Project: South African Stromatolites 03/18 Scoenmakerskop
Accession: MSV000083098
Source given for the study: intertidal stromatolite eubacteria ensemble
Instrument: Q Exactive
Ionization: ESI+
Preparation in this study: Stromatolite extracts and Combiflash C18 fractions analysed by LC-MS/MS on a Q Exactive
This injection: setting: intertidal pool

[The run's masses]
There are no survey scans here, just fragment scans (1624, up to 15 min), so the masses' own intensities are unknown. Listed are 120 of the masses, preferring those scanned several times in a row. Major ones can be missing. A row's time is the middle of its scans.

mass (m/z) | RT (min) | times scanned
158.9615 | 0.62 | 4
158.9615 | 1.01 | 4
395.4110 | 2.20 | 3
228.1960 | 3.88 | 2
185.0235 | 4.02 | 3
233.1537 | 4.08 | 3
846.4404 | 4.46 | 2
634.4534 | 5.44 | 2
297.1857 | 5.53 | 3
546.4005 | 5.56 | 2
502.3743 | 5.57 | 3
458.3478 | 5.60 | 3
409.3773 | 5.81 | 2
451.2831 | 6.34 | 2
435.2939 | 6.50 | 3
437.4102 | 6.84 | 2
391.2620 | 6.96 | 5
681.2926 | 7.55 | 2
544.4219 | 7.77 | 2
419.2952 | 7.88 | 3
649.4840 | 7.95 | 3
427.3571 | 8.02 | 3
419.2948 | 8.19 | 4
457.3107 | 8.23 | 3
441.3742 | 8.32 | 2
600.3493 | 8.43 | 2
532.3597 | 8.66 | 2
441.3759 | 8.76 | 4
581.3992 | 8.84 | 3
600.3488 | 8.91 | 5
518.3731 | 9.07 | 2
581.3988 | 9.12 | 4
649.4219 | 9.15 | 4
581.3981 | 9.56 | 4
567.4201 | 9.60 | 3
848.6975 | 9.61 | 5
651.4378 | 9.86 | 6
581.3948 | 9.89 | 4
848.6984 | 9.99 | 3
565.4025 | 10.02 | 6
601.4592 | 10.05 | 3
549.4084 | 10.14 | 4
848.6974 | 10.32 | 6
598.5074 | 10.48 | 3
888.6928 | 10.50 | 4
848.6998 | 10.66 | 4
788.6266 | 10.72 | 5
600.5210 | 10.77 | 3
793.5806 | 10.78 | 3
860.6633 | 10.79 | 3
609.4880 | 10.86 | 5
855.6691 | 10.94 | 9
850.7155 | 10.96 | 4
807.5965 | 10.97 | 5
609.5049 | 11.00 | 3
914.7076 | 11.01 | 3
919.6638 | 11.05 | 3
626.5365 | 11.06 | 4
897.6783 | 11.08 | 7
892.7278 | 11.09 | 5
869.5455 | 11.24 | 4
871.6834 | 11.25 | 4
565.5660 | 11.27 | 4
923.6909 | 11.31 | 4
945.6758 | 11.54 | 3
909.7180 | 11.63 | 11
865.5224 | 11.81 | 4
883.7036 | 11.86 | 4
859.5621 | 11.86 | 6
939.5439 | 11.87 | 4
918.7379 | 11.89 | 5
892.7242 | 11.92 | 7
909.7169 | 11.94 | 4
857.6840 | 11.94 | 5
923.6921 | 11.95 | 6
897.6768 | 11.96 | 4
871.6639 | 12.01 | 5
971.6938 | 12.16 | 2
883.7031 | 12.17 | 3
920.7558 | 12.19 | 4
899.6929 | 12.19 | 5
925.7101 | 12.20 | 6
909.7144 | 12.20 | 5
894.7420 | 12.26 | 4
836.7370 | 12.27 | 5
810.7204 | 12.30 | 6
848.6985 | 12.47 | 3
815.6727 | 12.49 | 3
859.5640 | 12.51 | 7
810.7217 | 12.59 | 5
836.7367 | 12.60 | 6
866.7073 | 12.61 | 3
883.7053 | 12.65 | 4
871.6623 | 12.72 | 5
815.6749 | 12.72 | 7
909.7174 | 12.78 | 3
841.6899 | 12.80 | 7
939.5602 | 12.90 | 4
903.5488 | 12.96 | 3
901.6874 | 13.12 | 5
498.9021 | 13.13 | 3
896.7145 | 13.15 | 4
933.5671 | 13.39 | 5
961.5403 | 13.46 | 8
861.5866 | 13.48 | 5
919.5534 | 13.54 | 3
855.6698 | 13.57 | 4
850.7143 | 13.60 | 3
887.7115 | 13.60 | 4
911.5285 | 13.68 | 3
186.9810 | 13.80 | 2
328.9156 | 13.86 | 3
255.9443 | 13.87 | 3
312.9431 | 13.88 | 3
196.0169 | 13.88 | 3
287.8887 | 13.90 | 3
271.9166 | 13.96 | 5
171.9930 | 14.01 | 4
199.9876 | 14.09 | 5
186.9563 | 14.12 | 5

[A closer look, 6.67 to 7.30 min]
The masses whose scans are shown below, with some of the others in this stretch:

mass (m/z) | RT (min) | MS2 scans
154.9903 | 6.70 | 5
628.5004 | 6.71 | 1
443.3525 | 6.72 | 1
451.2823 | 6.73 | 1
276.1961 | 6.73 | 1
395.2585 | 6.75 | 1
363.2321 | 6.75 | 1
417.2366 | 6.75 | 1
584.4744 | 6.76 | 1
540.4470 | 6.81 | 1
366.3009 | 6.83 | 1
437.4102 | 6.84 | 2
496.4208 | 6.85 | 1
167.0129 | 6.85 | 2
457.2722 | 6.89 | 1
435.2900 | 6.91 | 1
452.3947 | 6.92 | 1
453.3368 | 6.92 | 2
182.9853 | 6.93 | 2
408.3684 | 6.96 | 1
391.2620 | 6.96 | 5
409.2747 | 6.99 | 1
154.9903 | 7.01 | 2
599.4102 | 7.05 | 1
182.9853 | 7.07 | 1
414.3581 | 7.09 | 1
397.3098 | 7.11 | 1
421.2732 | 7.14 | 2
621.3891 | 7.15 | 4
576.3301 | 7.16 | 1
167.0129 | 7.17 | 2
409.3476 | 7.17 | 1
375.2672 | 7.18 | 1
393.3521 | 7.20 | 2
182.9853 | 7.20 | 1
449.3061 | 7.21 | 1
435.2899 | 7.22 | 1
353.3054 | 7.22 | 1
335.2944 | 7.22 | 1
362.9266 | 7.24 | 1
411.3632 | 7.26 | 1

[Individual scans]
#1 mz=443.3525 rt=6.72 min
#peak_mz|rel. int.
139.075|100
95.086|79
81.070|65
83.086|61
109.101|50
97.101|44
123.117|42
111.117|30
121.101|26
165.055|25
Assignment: The ion is C29H47O3+.
Fragment ions: m/z 165.055 C9H9O3+; m/z 139.075 C8H11O2+; m/z 123.117 C9H15+; m/z 121.101 C9H13+; m/z 111.117 C8H15+; m/z 109.101 C8H13+; m/z 97.101 C7H13+; m/z 95.086 C7H11+; m/z 83.086 C6H11+; m/z 81.070 C6H9+

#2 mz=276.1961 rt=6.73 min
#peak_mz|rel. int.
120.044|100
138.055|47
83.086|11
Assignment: [M+H]+ of C17H25NO2; best candidate, uncertain: Menthyl anthranilate, CC1CCC(C(C)C)C(OC(=O)c2ccccc2N)C1. Likely class: Prenol lipids.
Ranked candidates for C17H25NO2 [M+H]+: Menthyl anthranilate, CC1CCC(C(C)C)C(OC(=O)c2ccccc2N)C1 69%; Citronellyl anthranilate, CC(C)=CCCC(C)CCOC(=O)c1ccccc1N 15%; not listed 16%
Fragment ions: m/z 138.055 C7H8NO2+; m/z 120.044 C7H6NO+; m/z 83.086 C6H11+

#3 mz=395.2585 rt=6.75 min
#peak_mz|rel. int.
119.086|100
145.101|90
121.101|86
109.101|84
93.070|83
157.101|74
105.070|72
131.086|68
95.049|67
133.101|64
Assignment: Tentative composition C26H35O3+.
Fragment ions: m/z 157.101 C12H13+; m/z 145.101 C11H13+; m/z 133.101 C10H13+; m/z 131.086 C10H11+; m/z 121.101 C9H13+; m/z 119.086 C9H11+; m/z 109.101 C8H13+; m/z 105.070 C8H9+; m/z 95.049 C6H7O+; m/z 93.070 C7H9+

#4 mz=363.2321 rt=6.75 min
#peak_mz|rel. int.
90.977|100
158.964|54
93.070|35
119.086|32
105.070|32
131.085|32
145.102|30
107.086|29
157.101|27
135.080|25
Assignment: Tentative composition C25H31O2+. Another ion of the same compound would help confirm this.
Fragment ions: m/z 157.101 C12H13+; m/z 145.102 C11H13+; m/z 135.080 C9H11O+; m/z 131.085 C10H11+; m/z 119.086 C9H11+; m/z 107.086 C8H11+; m/z 105.070 C8H9+; m/z 93.070 C7H9+

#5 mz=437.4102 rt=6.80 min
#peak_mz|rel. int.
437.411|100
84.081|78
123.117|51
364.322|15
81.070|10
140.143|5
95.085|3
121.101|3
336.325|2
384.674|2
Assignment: Ion C27H53N2O2+, likely [M+H]+ of C27H52N2O2; structure open.
Ranked candidates for C27H52N2O2 [M+H]+: CCCCCCCCCCCCCCCCC(=O)C(=O)NC1CC(C)(C)NC(C)(C)C1 (in silico) 13%; CCCCCCC(O)CC=CCCCCCCCC(=O)NC1CC(C)(C)NC(C)(C)C1 (in silico) 7%; not listed 80%
Fragment ions: m/z 437.411 C27H53N2O2+ precursor; m/z 364.322 C23H42NO2+ loss of C4H11N; m/z 140.143 C9H18N+; m/z 123.117 C9H15+; m/z 95.085 C7H11+; m/z 84.081 C5H10N+; m/z 81.070 C6H9+

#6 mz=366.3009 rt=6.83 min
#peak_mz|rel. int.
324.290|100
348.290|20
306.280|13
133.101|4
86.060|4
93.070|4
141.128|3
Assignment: The ion is C22H40NO3+.
Fragment ions: m/z 348.290 C22H38NO2+ loss of H2O; m/z 324.290 C20H38NO2+ loss of C2H2O; m/z 306.280 C20H36NO+ loss of C2H4O2; m/z 133.101 C10H13+; m/z 86.060 C4H8NO+

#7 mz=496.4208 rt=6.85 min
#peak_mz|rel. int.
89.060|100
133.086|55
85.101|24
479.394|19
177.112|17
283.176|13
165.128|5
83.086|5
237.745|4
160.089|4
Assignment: Ion C26H58NO7+, likely [M+NH4]+ of C26H54O7; structure open. Likely class: Organooxygen compounds.
Ranked candidates for C26H54O7 [M+NH4]+: 3,6,9,12,15,18-Hexaoxadotriacontan-1-ol, CCCCCCCCCCCCCCOCCOCCOCCOCCOCCOCCO 57%; not listed 43%
Fragment ions: m/z 479.394 C26H55O7+ loss of NH3; m/z 283.176 C12H27O7+; m/z 165.128 C11H17O+; m/z 85.101 C6H13+; m/z 83.086 C6H11+

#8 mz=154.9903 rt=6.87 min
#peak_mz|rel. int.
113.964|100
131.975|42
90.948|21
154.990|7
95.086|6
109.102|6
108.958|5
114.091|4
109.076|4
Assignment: Likely iron adduct ion: FeC4H7N2O+.

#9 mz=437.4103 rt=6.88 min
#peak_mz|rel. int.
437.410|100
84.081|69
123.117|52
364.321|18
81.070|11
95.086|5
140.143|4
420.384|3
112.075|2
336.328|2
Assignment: Ion C27H53N2O2+, likely [M+H]+ of C27H52N2O2; structure open.
Ranked candidates for C27H52N2O2 [M+H]+: CCCCCCCCCCCCCCCCC(=O)C(=O)NC1CC(C)(C)NC(C)(C)C1 (in silico) 13%; CCCCCCC(O)CC=CCCCCCCCC(=O)NC1CC(C)(C)NC(C)(C)C1 (in silico) 7%; not listed 80%
Fragment ions: m/z 437.410 C27H53N2O2+ precursor; m/z 364.321 C23H42NO2+ loss of C4H11N; m/z 140.143 C9H18N+; m/z 123.117 C9H15+; m/z 95.086 C7H11+; m/z 84.081 C5H10N+; m/z 81.070 C6H9+

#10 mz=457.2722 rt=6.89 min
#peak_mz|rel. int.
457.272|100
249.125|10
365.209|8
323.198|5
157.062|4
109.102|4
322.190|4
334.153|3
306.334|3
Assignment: The ion is C29H38NaO3+. Another ion of the same compound would help confirm this.
Fragment ions: m/z 457.272 C29H38NaO3+ precursor; m/z 365.209 C22H30NaO3+ loss of C7H8; m/z 323.198 C20H28NaO2+; m/z 322.190 C20H27NaO2+•; m/z 249.125 C16H18NaO+; m/z 157.062 C9H10NaO+; m/z 109.102 C8H13+

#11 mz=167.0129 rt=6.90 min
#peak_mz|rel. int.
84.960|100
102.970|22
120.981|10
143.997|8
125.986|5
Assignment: Likely inorganic or metal-containing ion.

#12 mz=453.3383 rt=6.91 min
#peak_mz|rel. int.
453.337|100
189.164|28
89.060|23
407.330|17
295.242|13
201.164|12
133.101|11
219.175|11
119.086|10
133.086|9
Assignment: Tentative composition C30H45O3+.
Fragment ions: m/z 453.337 C30H45O3+ precursor; m/z 407.330 C29H43O+ loss of CH2O2; m/z 295.242 C22H31+; m/z 219.175 C15H23O+; m/z 201.164 C15H21+; m/z 189.164 C14H21+; m/z 133.101 C10H13+; m/z 119.086 C9H11+

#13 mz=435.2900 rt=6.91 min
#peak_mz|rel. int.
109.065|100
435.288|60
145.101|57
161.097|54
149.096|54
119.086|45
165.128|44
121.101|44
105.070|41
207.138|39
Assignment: The ion is C29H39O3+.
Fragment ions: m/z 435.288 C29H39O3+ precursor; m/z 207.138 C13H19O2+; m/z 165.128 C11H17O+; m/z 161.097 C11H13O+; m/z 149.096 C10H13O+; m/z 145.101 C11H13+; m/z 121.101 C9H13+; m/z 119.086 C9H11+; m/z 109.065 C7H9O+; m/z 105.070 C8H9+

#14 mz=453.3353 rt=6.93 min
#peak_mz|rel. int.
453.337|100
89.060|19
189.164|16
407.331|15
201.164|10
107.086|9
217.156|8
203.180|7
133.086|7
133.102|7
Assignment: Tentative composition C30H45O3+. Likely class: Prenol lipids.
Fragment ions: m/z 453.337 C30H45O3+ precursor; m/z 407.331 C29H43O+ loss of CH2O2; m/z 203.180 C15H23+; m/z 201.164 C15H21+; m/z 189.164 C14H21+; m/z 133.102 C10H13+; m/z 107.086 C8H11+

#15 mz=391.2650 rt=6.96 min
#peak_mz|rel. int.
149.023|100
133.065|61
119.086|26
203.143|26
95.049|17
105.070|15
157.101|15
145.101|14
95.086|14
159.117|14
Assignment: Tentative composition C27H35O2+.
Ranked candidates for C27H34O2 [M+H]+: CC(C=CC=O)=CC=CC=C(C)C=CC=C(C)C=CC1=C(C)C(=O)CCC1(C)C (in silico) 21%; not listed 79%
Fragment ions: m/z 203.143 C14H19O+; m/z 159.117 C12H15+; m/z 157.101 C12H13+; m/z 145.101 C11H13+; m/z 133.065 C9H9O+; m/z 119.086 C9H11+; m/z 105.070 C8H9+; m/z 95.086 C7H11+; m/z 95.049 C6H7O+

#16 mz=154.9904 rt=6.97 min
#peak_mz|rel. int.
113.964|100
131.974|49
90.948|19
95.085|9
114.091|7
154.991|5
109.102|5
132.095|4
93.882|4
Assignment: Likely iron adduct ion: FeC4H7N2O+.

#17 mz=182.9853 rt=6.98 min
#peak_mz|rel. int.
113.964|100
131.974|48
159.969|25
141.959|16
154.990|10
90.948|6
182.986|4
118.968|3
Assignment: Likely inorganic or metal-containing ion.

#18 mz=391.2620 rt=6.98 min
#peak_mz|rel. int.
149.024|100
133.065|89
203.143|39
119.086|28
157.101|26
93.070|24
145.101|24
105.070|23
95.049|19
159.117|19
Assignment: Tentative composition C27H35O2+.
Ranked candidates for C27H34O2 [M+H]+: CC(C=CC=O)=CC=CC=C(C)C=CC=C(C)C=CC1=C(C)C(=O)CCC1(C)C (in silico) 21%; not listed 79%
Fragment ions: m/z 203.143 C14H19O+; m/z 159.117 C12H15+; m/z 157.101 C12H13+; m/z 145.101 C11H13+; m/z 133.065 C9H9O+; m/z 119.086 C9H11+; m/z 105.070 C8H9+; m/z 95.049 C6H7O+; m/z 93.070 C7H9+

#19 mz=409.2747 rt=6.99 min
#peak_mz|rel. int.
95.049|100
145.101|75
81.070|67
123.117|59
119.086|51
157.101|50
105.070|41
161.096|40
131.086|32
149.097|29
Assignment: The ion is C27H37O3+.
Fragment ions: m/z 161.096 C11H13O+; m/z 157.101 C12H13+; m/z 149.097 C10H13O+; m/z 145.101 C11H13+; m/z 131.086 C10H11+; m/z 123.117 C9H15+; m/z 119.086 C9H11+; m/z 105.070 C8H9+; m/z 95.049 C6H7O+; m/z 81.070 C6H9+

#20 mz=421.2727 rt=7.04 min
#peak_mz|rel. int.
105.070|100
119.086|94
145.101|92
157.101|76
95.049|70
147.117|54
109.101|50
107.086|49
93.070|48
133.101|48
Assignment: Tentative composition C28H37O3+.
Fragment ions: m/z 157.101 C12H13+; m/z 147.117 C11H15+; m/z 145.101 C11H13+; m/z 133.101 C10H13+; m/z 119.086 C9H11+; m/z 109.101 C8H13+; m/z 107.086 C8H11+; m/z 105.070 C8H9+; m/z 95.049 C6H7O+; m/z 93.070 C7H9+

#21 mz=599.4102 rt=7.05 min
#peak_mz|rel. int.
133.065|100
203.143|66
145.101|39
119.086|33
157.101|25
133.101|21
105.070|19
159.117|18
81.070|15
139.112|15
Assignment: The ion is C40H55O4+. Likely class: Prenol lipids.
Fragment ions: m/z 203.143 C14H19O+; m/z 159.117 C12H15+; m/z 157.101 C12H13+; m/z 145.101 C11H13+; m/z 139.112 C9H15O+; m/z 133.101 C10H13+; m/z 133.065 C9H9O+; m/z 119.086 C9H11+; m/z 105.070 C8H9+; m/z 81.070 C6H9+

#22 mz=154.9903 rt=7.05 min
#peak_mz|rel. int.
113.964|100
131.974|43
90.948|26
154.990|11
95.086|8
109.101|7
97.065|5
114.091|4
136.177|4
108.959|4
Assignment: Likely iron adduct ion: FeC4H7N2O+.

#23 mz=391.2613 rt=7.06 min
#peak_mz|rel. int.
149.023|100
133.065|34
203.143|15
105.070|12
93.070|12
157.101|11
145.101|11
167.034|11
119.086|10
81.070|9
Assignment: Tentative composition C27H35O2+. Much of the strong signal is not assigned to this ion.

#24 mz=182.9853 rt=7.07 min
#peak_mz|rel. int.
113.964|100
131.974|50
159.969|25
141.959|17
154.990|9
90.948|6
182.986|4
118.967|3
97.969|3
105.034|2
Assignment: Likely inorganic or metal-containing ion.

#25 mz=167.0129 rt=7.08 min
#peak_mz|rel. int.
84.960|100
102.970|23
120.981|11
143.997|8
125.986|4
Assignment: Likely inorganic or metal-containing ion.

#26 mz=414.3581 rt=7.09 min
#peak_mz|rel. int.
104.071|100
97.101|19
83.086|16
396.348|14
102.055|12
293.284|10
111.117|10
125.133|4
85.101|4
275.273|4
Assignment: The ion is C24H48NO4+. Likely class: Carboxylic acids and derivatives.
Fragment ions: m/z 396.348 C24H46NO3+ loss of H2O; m/z 293.284 C20H37O+; m/z 125.133 C9H17+; m/z 111.117 C8H15+; m/z 104.071 C4H10NO2+; m/z 102.055 C4H8NO2+; m/z 97.101 C7H13+; m/z 83.086 C6H11+

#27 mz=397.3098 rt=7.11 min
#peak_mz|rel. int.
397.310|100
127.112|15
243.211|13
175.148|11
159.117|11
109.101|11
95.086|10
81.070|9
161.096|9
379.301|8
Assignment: The ion is C27H41O2+. Likely class: Steroids and steroid derivatives.
Fragment ions: m/z 397.310 C27H41O2+ precursor; m/z 243.211 C18H27+; m/z 175.148 C13H19+; m/z 161.096 C11H13O+; m/z 159.117 C12H15+; m/z 127.112 C8H15O+; m/z 109.101 C8H13+; m/z 95.086 C7H11+; m/z 81.070 C6H9+

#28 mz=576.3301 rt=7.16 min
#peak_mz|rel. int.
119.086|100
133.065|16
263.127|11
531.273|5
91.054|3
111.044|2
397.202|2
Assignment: Candidate ion formulas, none certain: C31H50N3O3S2+, score 0.10. Fragments with one fitting formula: 119.086 C9H11+.

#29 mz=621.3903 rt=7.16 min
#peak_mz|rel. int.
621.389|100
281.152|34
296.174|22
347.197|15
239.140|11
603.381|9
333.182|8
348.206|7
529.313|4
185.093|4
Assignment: Precursor loses H2O to 603.381.

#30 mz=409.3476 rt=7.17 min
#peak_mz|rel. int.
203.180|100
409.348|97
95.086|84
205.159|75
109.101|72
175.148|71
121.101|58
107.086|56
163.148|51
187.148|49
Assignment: The ion is C29H45O+.
Fragment ions: m/z 409.348 C29H45O+ precursor; m/z 205.159 C14H21O+; m/z 203.180 C15H23+; m/z 187.148 C14H19+; m/z 175.148 C13H19+; m/z 163.148 C12H19+; m/z 121.101 C9H13+; m/z 109.101 C8H13+; m/z 107.086 C8H11+; m/z 95.086 C7H11+

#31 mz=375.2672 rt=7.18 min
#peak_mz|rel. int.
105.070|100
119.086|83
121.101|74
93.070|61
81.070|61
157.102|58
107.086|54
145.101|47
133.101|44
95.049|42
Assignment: Tentative composition C27H35O+.
Ranked candidates: 3-hydroxy-10'-apo-alpha-carotenal, CC(C=CC=O)=CC=CC=C(C)C=CC=C(C)C=CC1C(C)=CC(O)CC1(C)C as [M+H-H2O]+ 13%; CC(C=CC=O)=CC=CC=C(C)C=CC=C(C)C=CC1C(C)=CC=CC1(C)C as [M+H]+ (in silico) 9%; not listed 78%
Fragment ions: m/z 157.102 C12H13+; m/z 145.101 C11H13+; m/z 133.101 C10H13+; m/z 121.101 C9H13+; m/z 119.086 C9H11+; m/z 107.086 C8H11+; m/z 105.070 C8H9+; m/z 95.049 C6H7O+; m/z 93.070 C7H9+; m/z 81.070 C6H9+

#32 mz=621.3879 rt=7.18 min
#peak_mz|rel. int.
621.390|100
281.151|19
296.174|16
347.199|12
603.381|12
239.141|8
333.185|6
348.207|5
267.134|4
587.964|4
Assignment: Candidate ion formulas, none certain: C35H54N2NaO6+, score 0.36.

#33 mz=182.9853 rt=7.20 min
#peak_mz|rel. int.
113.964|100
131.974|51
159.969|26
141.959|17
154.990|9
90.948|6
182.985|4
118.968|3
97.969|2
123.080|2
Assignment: Likely inorganic or metal-containing ion.

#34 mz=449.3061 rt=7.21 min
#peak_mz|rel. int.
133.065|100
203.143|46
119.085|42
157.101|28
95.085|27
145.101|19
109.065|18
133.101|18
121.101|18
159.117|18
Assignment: Candidate ion formulas, none certain: C30H41O3+, score 0.88. Assuming C30H41O3+: peaks explained: 203.143 C14H19O+, 159.117 C12H15+, 157.101 C12H13+, 145.101 C11H13+, 133.101 C10H13+, 133.065 C9H9O+, 121.101 C9H13+, 119.085 C9H11+, 109.065 C7H9O+, 95.085 C7H11+.

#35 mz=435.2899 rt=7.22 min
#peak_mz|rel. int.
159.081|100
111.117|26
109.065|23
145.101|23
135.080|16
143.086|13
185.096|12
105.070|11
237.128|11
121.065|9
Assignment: Tentative composition C29H39O3+.
Fragment ions: m/z 237.128 C17H17O+; m/z 185.096 C13H13O+; m/z 159.081 C11H11O+; m/z 145.101 C11H13+; m/z 143.086 C11H11+; m/z 135.080 C9H11O+; m/z 121.065 C8H9O+; m/z 111.117 C8H15+; m/z 109.065 C7H9O+; m/z 105.070 C8H9+

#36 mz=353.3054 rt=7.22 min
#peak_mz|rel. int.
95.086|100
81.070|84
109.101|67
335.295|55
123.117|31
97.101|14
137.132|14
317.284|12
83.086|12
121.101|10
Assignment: Level 3: related to FA 20:2, with +C2H4O (+44.0262 Da). That gives C22H40O3 ([M+H]+). Treat the relationship as a lead only.
Fragment ions: m/z 335.295 C22H39O2+ loss of H2O; m/z 317.284 C22H37O+ loss of 2 H2O; m/z 137.132 C10H17+; m/z 123.117 C9H15+; m/z 121.101 C9H13+; m/z 109.101 C8H13+; m/z 97.101 C7H13+; m/z 95.086 C7H11+; m/z 83.086 C6H11+; m/z 81.070 C6H9+

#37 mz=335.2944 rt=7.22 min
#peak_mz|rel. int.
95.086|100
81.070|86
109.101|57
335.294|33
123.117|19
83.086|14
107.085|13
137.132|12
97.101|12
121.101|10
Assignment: Elutes with scan 36, and the two masses fit one molecule, C22H40O3, as [M+H]+ there and [M+H-H2O]+ here. So this ion is probably C22H39O2+.
Fragment ions: m/z 335.294 C22H39O2+ precursor; m/z 137.132 C10H17+; m/z 123.117 C9H15+; m/z 121.101 C9H13+; m/z 109.101 C8H13+; m/z 107.085 C8H11+; m/z 97.101 C7H13+; m/z 95.086 C7H11+; m/z 83.086 C6H11+; m/z 81.070 C6H9+

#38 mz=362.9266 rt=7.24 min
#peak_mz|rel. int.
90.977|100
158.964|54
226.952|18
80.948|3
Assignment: Likely salt cluster ion.

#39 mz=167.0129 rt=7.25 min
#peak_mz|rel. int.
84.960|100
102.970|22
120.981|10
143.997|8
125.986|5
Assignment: Likely inorganic or metal-containing ion.

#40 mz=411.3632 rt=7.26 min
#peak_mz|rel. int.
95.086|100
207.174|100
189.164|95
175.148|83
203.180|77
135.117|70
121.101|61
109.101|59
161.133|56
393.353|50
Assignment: Ion C29H47O+, likely [M+H]+ of C29H46O; structure open. Likely class: Prenol lipids.
Ranked candidates for C29H46O [M+H]+: CC1(C)CCC2CCC3(C)C(=CCC4C5(C)CCC(=O)C(C)(C)C5CCC43C)C2C1 29%; CC1CCC2(C)CCC3(C)C(=CCC4C5(C)CCC(=O)C(C)C5CCC43C)C2C1C 3%; not listed 68%
Fragment ions: m/z 393.353 C29H45+ loss of H2O; m/z 207.174 C14H23O+; m/z 203.180 C15H23+; m/z 189.164 C14H21+; m/z 175.148 C13H19+; m/z 161.133 C12H17+; m/z 135.117 C10H15+; m/z 121.101 C9H13+; m/z 109.101 C8H13+; m/z 95.086 C7H11+

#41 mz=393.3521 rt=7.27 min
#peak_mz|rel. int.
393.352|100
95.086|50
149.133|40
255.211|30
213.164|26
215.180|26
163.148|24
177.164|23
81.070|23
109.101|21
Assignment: Comes out with scan 40, and together they fit one molecule, C29H46O, as [M+H]+ there and [M+H-H2O]+ here. The ion is then C29H45+.
Fragment ions: m/z 393.352 C29H45+ precursor; m/z 255.211 C19H27+; m/z 215.180 C16H23+; m/z 213.164 C16H21+; m/z 177.164 C13H21+; m/z 163.148 C12H19+; m/z 149.133 C11H17+; m/z 109.101 C8H13+; m/z 95.086 C7H11+; m/z 81.070 C6H9+

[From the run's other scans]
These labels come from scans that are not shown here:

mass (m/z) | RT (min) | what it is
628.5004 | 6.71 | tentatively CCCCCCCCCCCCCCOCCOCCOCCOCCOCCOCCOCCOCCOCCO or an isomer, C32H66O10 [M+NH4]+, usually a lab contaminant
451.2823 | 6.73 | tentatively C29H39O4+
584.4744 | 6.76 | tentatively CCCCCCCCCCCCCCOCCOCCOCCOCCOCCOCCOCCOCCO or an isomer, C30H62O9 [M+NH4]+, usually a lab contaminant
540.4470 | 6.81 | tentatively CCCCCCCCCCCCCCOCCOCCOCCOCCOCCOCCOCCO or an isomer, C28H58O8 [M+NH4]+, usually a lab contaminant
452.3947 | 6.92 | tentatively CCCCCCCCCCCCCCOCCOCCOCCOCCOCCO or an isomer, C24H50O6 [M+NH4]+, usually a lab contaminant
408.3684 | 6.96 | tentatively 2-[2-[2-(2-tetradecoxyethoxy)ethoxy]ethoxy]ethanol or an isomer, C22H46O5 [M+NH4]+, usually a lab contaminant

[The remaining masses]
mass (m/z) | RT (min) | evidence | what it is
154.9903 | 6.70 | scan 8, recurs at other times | probably an iron adduct ion (perhaps background, or a peak's tail)
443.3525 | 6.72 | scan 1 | C29H47O3+
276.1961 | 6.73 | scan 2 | tentatively Menthyl anthranilate, C17H25NO2 [M+H]+
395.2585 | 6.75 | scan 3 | tentatively C26H35O3+
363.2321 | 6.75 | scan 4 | tentatively C25H31O2+
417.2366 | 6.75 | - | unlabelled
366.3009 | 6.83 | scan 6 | C22H40NO3+
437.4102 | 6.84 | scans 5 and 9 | probably C27H52N2O2 [M+H]+
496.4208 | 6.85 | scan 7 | probably C26H54O7 [M+NH4]+, in a PEG-type series, so probably a contaminant
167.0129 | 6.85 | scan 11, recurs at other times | probably an inorganic or metal-containing ion (perhaps background, or a peak's tail)
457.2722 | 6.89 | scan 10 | probably C29H38NaO3+
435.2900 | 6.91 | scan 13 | C29H39O3+
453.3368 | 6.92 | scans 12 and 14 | tentatively C30H45O3+
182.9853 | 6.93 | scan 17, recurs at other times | probably an inorganic or metal-containing ion (perhaps background, or a peak's tail)
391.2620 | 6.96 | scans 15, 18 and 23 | tentatively C27H35O2+
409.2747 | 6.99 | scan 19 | C27H37O3+
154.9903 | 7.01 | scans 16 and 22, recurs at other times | probably an iron adduct ion (perhaps background, or a peak's tail)
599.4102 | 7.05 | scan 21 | C40H55O4+
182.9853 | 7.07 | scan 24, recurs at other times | probably an inorganic or metal-containing ion (perhaps background, or a peak's tail)
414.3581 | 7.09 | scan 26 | C24H48NO4+
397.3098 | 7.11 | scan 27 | C27H41O2+
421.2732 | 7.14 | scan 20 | tentatively C28H37O3+
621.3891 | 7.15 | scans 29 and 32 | unlabelled
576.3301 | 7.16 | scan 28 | unlabelled
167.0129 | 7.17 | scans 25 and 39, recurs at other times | probably an inorganic or metal-containing ion (perhaps background, or a peak's tail)
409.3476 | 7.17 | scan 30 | C29H45O+
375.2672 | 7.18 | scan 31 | tentatively C27H35O+
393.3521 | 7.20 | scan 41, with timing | probably [M+H-H2O]+ of the molecule that gives 411.3632 (C29H46O)
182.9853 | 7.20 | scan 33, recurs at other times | probably an inorganic or metal-containing ion (perhaps background, or a peak's tail)
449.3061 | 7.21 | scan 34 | unlabelled
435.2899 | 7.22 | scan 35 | tentatively C29H39O3+
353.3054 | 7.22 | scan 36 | probably C22H40O3 [M+H]+
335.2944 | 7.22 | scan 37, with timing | probably [M+H-H2O]+ of the molecule that gives 353.3054 (C22H40O3)
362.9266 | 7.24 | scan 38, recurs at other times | probably a salt cluster ion (perhaps background, or a peak's tail)
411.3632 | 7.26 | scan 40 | probably C29H46O [M+H]+

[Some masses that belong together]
- At 7.22 min, 2 masses probably come from one molecule, C22H40O3: 353.3054 [M+H]+ and 335.2944 [M+H-H2O]+.
- At 7.26 min, 2 masses probably come from one molecule, C29H46O: 411.3632 [M+H]+ and 393.3521 [M+H-H2O]+.